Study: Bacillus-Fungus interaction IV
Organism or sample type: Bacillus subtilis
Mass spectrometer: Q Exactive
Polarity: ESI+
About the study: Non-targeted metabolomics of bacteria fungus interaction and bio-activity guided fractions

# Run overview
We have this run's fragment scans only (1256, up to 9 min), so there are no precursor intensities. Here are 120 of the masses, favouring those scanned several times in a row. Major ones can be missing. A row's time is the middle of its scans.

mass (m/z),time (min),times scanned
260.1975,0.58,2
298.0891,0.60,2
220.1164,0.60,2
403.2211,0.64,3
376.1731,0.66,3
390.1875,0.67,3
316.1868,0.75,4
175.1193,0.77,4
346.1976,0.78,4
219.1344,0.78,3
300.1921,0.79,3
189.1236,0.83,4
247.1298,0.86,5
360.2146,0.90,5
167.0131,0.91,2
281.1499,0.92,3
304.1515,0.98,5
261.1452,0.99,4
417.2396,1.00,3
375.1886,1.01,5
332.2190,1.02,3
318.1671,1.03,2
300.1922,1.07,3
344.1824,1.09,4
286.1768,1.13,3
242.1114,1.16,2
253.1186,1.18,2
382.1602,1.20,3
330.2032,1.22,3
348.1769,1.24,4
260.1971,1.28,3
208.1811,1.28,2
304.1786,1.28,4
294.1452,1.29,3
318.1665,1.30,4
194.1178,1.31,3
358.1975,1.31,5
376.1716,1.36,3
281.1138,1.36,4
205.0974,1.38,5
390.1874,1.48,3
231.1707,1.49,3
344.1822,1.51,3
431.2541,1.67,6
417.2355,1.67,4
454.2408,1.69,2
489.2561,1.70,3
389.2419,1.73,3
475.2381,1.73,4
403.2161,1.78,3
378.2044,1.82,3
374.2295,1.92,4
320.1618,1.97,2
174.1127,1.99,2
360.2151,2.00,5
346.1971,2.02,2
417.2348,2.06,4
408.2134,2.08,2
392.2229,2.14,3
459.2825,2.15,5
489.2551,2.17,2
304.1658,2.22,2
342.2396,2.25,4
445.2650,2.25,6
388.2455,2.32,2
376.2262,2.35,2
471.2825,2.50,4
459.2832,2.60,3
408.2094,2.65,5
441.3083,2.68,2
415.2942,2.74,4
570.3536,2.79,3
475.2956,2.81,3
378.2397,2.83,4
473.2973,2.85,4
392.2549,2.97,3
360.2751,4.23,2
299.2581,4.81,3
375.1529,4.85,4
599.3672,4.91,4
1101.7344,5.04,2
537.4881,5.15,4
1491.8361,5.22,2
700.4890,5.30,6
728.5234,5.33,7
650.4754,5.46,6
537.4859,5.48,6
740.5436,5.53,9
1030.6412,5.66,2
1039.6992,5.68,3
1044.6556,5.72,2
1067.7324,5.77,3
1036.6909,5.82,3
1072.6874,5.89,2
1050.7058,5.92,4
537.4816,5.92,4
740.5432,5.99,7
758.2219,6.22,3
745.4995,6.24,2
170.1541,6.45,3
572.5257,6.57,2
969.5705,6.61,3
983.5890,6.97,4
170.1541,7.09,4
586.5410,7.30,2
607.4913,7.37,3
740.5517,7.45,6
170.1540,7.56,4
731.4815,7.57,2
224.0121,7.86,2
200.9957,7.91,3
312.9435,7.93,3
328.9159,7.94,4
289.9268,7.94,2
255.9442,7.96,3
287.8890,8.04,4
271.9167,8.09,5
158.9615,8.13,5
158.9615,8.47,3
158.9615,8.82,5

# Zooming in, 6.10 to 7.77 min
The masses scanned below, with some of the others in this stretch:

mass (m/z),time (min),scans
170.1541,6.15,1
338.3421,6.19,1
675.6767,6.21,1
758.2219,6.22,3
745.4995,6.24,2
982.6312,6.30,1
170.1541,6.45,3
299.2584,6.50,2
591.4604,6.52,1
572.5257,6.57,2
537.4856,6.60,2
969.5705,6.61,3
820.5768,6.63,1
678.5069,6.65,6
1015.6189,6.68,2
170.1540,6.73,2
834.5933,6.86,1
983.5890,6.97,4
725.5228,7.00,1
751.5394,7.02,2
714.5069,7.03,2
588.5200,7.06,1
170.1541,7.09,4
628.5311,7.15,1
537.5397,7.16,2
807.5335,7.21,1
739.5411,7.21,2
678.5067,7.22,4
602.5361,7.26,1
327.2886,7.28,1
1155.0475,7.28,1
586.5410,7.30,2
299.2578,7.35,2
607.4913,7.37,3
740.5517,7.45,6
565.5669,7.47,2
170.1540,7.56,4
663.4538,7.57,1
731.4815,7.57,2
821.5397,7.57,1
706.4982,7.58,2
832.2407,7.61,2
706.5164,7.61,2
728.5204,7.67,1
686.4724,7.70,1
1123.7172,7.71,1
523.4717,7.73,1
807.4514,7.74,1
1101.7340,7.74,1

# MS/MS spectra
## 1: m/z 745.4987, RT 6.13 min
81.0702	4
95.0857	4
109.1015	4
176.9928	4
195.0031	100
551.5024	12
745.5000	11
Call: C38H75NaO10P+; most likely C38H75O10P as [M+Na]+. No structure assigned. Confidence 0.99.
Fragment ions:
745.5000 precursor
195.0031 C3H9NaO6P+

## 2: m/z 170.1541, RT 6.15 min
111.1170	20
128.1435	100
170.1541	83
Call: C10H20NO+; most likely C10H19NO as [M+H]+. No structure assigned. Confidence 0.92.
Fragment ions:
170.1541 precursor
128.1435 C8H18N+
111.1170 C8H15+
Candidates for C10H19NO [M+H]+, with the chance of each:
0.12 1-(azonan-1-yl)ethanone, CC(=O)N1CCCCCCCC1
0.03 1-(4-methylazocan-1-yl)ethanone, CC(=O)N1CCCCC(C)CC1
0.85 other

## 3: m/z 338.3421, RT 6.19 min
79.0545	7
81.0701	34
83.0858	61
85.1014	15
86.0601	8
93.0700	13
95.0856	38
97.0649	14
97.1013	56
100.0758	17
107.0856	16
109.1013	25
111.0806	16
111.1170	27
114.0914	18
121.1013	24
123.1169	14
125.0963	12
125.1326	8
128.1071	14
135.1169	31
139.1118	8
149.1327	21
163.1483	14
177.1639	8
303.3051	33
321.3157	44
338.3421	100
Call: Composition C22H44NO+; not identified further. Confidence 1.00. Class: Fatty Acyls. May be an in-source fragment.
Fragment ions:
338.3421 precursor
321.3157 C22H41O+
303.3051 C22H39+
177.1639 C13H21+
163.1483 C12H19+
149.1327 C11H17+
139.1118 C9H15O+
135.1169 C10H15+
128.1071 C7H14NO+
125.1326 C9H17+
125.0963 C8H13O+
123.1169 C9H15+
121.1013 C9H13+
114.0914 C6H12NO+
111.1170 C8H15+
111.0806 C7H11O+
109.1013 C8H13+
107.0856 C8H11+
100.0758 C5H10NO+
97.1013 C7H13+
97.0649 C6H9O+
95.0856 C7H11+
93.0700 C7H9+
86.0601 C4H8NO+
85.1014 C6H13+
83.0858 C6H11+
81.0701 C6H9+
79.0545 C6H7+

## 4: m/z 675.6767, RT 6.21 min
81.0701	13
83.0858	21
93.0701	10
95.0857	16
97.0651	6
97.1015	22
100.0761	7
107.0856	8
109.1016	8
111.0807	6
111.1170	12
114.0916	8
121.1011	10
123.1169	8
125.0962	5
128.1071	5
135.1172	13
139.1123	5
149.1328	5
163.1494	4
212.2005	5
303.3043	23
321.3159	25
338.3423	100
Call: Composition C44H87N2O2+; not identified further. Confidence 0.99. Class: Fatty Acyls.
Fragment ions:
338.3423 C22H44NO+
321.3159 C22H41O+
303.3043 C22H39+
212.2005 C13H26NO+
149.1328 C11H17+
139.1123 C9H15O+
135.1172 C10H15+
128.1071 C7H14NO+
125.0962 C8H13O+
123.1169 C9H15+
121.1011 C9H13+
114.0916 C6H12NO+
111.1170 C8H15+
111.0807 C7H11O+
109.1016 C8H13+
107.0856 C8H11+
100.0761 C5H10NO+
97.1015 C7H13+
97.0651 C6H9O+
95.0857 C7H11+
93.0701 C7H9+
83.0858 C6H11+
81.0701 C6H9+

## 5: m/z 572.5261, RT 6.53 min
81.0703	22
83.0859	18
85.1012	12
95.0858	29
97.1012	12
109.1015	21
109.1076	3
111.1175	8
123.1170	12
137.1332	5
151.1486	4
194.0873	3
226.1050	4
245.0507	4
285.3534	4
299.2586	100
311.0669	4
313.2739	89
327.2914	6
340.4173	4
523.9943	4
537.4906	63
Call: The fragments point to diacylglycerol: DG 15:0_16:0, C34H66O5, [M+NH4]+.
Fragment ions:
537.4906 C34H65O4+
313.2739 C19H37O3+
299.2586 C18H35O3+
137.1332 C10H17+
123.1170 C9H15+
111.1175 C8H15+
109.1015 C8H13+
97.1012 C7H13+
95.0858 C7H11+
85.1012 C6H13+
83.0859 C6H11+
81.0703 C6H9+

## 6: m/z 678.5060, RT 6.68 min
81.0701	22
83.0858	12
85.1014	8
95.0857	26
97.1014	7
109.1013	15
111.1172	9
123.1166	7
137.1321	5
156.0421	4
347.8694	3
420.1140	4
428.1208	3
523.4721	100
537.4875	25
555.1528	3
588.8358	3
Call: Composition C36H73NO8P+; not identified further. Confidence 0.99.
Fragment ions:
537.4875 C34H65O4+
523.4721 C33H63O4+
156.0421 C3H11NO4P+
137.1321 C10H17+
123.1166 C9H15+
111.1172 C8H15+
109.1013 C8H13+
97.1014 C7H13+
95.0857 C7H11+
85.1014 C6H13+
83.0858 C6H11+
81.0701 C6H9+

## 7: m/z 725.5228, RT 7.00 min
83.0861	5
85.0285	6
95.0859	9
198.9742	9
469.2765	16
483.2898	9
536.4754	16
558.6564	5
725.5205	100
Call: Tentative composition C38H76O10P+. What was isolated is the M+2 isotope of that ion.

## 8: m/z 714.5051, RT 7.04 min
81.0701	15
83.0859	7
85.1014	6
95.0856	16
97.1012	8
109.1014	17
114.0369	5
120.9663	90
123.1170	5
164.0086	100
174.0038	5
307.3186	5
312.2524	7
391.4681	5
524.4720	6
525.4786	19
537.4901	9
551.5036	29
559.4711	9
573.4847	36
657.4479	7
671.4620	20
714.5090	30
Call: C37H74NNaO8P+; most likely C37H74NO8P as [M+Na]+. No structure assigned. Confidence 0.96.
Fragment ions:
714.5090 precursor
671.4620 C35H69NaO8P+
657.4479 C34H67NaO8P+
573.4847 C35H66NaO4+
537.4901 C34H65O4+
164.0086 C2H8NNaO4P+
123.1170 C9H15+
109.1014 C8H13+
97.1012 C7H13+
95.0856 C7H11+
85.1014 C6H13+
83.0859 C6H11+
81.0701 C6H9+

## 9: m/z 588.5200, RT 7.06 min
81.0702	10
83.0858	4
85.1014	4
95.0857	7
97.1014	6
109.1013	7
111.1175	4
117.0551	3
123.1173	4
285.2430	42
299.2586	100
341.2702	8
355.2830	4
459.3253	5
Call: C34H70NO6+; most likely C34H66O6 as [M+NH4]+. No structure assigned. Confidence 0.95.
Fragment ions:
299.2586 C18H35O3+
285.2430 C17H33O3+
123.1173 C9H15+
111.1175 C8H15+
109.1013 C8H13+
97.1014 C7H13+
95.0857 C7H11+
85.1014 C6H13+
81.0702 C6H9+

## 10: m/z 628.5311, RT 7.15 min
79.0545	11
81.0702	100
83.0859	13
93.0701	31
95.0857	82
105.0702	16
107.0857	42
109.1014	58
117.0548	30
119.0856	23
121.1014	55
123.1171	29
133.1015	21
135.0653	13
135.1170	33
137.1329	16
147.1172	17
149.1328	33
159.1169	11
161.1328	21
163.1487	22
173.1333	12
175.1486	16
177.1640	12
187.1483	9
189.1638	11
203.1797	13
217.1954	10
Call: C40H70NO4+; most likely C40H66O4 as [M+NH4]+. No structure assigned. Confidence 0.98. Class: Prenol lipids.
Fragment ions:
217.1954 C16H25+
203.1797 C15H23+
189.1638 C14H21+
187.1483 C14H19+
177.1640 C13H21+
175.1486 C13H19+
173.1333 C13H17+
163.1487 C12H19+
161.1328 C12H17+
159.1169 C12H15+
149.1328 C11H17+
147.1172 C11H15+
137.1329 C10H17+
135.1170 C10H15+
135.0653 C5H11O4+
133.1015 C10H13+
123.1171 C9H15+
121.1014 C9H13+
119.0856 C9H11+
117.0548 C5H9O3+
109.1014 C8H13+
107.0857 C8H11+
105.0702 C8H9+
95.0857 C7H11+
93.0701 C7H9+
83.0859 C6H11+
81.0702 C6H9+
79.0545 C6H7+

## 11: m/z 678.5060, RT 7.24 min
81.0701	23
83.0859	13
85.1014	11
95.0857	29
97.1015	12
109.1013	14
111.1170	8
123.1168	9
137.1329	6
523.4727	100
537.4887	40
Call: PE 31:0, C36H72NO8P, [M+H]+; phosphatidylethanolamine by its class-specific fragments.
Fragment ions:
537.4887 C34H65O4+
523.4727 C33H63O4+
137.1329 C10H17+
123.1168 C9H15+
111.1170 C8H15+
109.1013 C8H13+
97.1015 C7H13+
95.0857 C7H11+
85.1014 C6H13+
83.0859 C6H11+
81.0701 C6H9+

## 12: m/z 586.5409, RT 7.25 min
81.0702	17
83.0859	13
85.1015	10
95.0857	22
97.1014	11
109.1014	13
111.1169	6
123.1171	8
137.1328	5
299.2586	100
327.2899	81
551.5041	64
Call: Lipid: DG 15:0_17:0 (C35H68O5, [M+NH4]+).
Fragment ions:
551.5041 C35H67O4+
327.2899 C20H39O3+
299.2586 C18H35O3+
137.1328 C10H17+
123.1171 C9H15+
111.1169 C8H15+
109.1014 C8H13+
97.1014 C7H13+
95.0857 C7H11+
85.1015 C6H13+
83.0859 C6H11+
81.0702 C6H9+

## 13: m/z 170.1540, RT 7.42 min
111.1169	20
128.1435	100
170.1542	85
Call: C10H20NO+; most likely C10H19NO as [M+H]+. No structure assigned. Confidence 0.92.
Fragment ions:
170.1542 precursor
128.1435 C8H18N+
111.1169 C8H15+

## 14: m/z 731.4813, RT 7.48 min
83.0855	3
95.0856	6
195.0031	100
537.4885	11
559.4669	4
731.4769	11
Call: C37H73NaO10P+; most likely C37H73O10P as [M+Na]+. No structure assigned. Confidence 0.98. Class: Glycerophospholipids.
Fragment ions:
731.4769 precursor
537.4885 C34H65O4+
195.0031 C3H9NaO6P+
95.0856 C7H11+

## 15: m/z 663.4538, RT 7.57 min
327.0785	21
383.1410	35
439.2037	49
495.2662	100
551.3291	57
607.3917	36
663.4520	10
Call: [M+H]+ of Tris(2,4-di-tert-butylphenyl)phosphate (C42H63O4P); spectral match. CC(C)(C)c1ccc(OP(=O)(Oc2ccc(C(C)(C)C)cc2C(C)(C)C)Oc2ccc(C(C)(C)C)cc2C(C)(C)C)c(C(C)(C)C)c1.
Fragment ions:
663.4520 precursor
607.3917 C38H56O4P+
551.3291 C34H48O4P+
495.2662 C30H40O4P+
439.2037 C26H32O4P+
383.1410 C22H24O4P+

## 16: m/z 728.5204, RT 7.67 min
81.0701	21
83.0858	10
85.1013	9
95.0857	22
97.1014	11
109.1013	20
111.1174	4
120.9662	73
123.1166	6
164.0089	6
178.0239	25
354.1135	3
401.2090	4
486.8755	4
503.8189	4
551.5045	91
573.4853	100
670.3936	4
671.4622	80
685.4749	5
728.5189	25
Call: C38H76NNaO8P+; most likely C38H76NO8P as [M+Na]+. No structure assigned. Confidence 0.97. Class: Glycerophospholipids.
Fragment ions:
728.5189 precursor
671.4622 C35H69NaO8P+
573.4853 C35H66NaO4+
551.5045 C35H67O4+
178.0239 C3H10NNaO4P+
164.0089 C2H8NNaO4P+
123.1166 C9H15+
109.1013 C8H13+
97.1014 C7H13+
95.0857 C7H11+
85.1013 C6H13+
83.0858 C6H11+
81.0701 C6H9+
Candidates for C38H76NO8P [M+Na]+, with the chance of each:
0.07 PE-NMe(16:0/16:0), CCCCCCCCCCCCCCCC(=O)OCC(COP(=O)(O)OCCNC)OC(=O)CCCCCCCCCCCCCCC
0.06 CCCCCCCCCCCCCCCCC(=O)OCC(COP(=O)(O)OCCNC)OC(=O)CCCCCCCCCCCCCC (in silico)
0.03 CCCCCCCCCCCCCCCCC(=O)OC(COC(=O)CCCCCCCCCCCCCC)COP(=O)(O)OCCNC (in silico)
0.03 PE-NMe(18:0/14:0), CCCCCCCCCCCCCCCCCC(=O)OCC(COP(=O)(O)OCCNC)OC(=O)CCCCCCCCCCCCC
0.81 other

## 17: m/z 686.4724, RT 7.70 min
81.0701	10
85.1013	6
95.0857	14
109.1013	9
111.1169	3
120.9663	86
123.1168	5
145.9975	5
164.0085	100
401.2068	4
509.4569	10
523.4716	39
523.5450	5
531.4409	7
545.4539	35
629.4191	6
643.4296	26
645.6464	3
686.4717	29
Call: C35H70NNaO8P+; most likely C35H70NO8P as [M+Na]+. No structure assigned. Confidence 0.95. Class: Glycerophospholipids.
Fragment ions:
686.4717 precursor
643.4296 C33H65NaO8P+
545.4539 C33H62NaO4+
164.0085 C2H8NNaO4P+
145.9975 C2H6NNaO3P+
123.1168 C9H15+
109.1013 C8H13+
95.0857 C7H11+
85.1013 C6H13+
81.0701 C6H9+

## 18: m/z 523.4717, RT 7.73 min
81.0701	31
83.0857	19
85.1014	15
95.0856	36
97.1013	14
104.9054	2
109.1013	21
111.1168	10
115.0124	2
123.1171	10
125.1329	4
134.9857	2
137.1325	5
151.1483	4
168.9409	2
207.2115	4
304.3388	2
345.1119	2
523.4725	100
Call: Tentative composition C33H63O4+. Confidence 0.66.
Fragment ions:
523.4725 precursor
207.2115 C15H27+
151.1483 C11H19+
137.1325 C10H17+
125.1329 C9H17+
123.1171 C9H15+
111.1168 C8H15+
109.1013 C8H13+
97.1013 C7H13+
95.0856 C7H11+
85.1014 C6H13+
83.0857 C6H11+
81.0701 C6H9+

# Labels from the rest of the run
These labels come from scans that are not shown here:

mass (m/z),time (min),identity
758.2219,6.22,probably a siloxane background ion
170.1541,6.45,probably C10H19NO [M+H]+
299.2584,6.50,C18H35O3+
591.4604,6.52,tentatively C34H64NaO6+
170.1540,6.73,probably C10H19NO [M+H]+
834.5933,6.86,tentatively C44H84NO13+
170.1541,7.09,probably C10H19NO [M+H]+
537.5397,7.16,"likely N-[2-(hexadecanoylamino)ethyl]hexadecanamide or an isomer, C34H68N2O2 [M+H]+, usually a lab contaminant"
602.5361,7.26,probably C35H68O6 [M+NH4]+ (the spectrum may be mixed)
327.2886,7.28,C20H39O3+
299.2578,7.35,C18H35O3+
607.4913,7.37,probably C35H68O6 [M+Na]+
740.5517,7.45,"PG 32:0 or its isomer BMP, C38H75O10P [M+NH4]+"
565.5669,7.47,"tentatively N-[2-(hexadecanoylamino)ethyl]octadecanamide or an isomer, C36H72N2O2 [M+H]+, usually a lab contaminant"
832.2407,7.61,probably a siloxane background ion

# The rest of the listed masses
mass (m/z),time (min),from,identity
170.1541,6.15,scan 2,probably C10H19NO [M+H]+
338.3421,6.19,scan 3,C22H44NO+
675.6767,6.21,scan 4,C44H87N2O2+
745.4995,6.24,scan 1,probably C38H75O10P [M+Na]+
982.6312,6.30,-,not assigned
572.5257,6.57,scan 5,"DG 15:0_16:0, C34H66O5 [M+NH4]+"
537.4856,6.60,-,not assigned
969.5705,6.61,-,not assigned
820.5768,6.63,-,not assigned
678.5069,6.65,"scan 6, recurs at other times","C36H73NO8P+ (perhaps background, or a peak's tail)"
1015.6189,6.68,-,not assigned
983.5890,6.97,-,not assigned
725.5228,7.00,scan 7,perhaps an isotope peak of C38H76O10P+
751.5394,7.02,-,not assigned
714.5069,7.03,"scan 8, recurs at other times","probably C37H74NO8P [M+Na]+ (perhaps background, or a peak's tail)"
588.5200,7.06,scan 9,probably C34H66O6 [M+NH4]+
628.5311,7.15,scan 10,probably C40H66O4 [M+NH4]+
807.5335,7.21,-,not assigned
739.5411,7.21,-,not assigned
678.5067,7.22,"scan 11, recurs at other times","PE 31:0, C36H72NO8P [M+H]+ (perhaps background, or a peak's tail)"
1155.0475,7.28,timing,probably [2M+NH4]+ of the molecule that gives 586.5410 (DG 15:0_17:0)
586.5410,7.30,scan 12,"DG 15:0_17:0, C35H68O5 [M+NH4]+"
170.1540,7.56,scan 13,probably C10H19NO [M+H]+
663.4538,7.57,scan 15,"putatively Tris(2,4-di-tert-butylphenyl)phosphate, C42H63O4P [M+H]+, usually a lab contaminant"
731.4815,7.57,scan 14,probably C37H73O10P [M+Na]+
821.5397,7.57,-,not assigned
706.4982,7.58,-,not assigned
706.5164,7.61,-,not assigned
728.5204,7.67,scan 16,probably C38H76NO8P [M+Na]+
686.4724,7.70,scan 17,probably C35H70NO8P [M+Na]+
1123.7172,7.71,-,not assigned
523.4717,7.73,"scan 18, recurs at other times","tentatively C33H63O4+ (perhaps background, or a peak's tail)"
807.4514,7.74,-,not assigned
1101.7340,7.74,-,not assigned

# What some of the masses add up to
- At 7.30 min, 2 masses probably come from one molecule, DG 15:0_17:0 (C35H68O5): 586.5410 [M+NH4]+ and 1155.0475 [2M+NH4]+.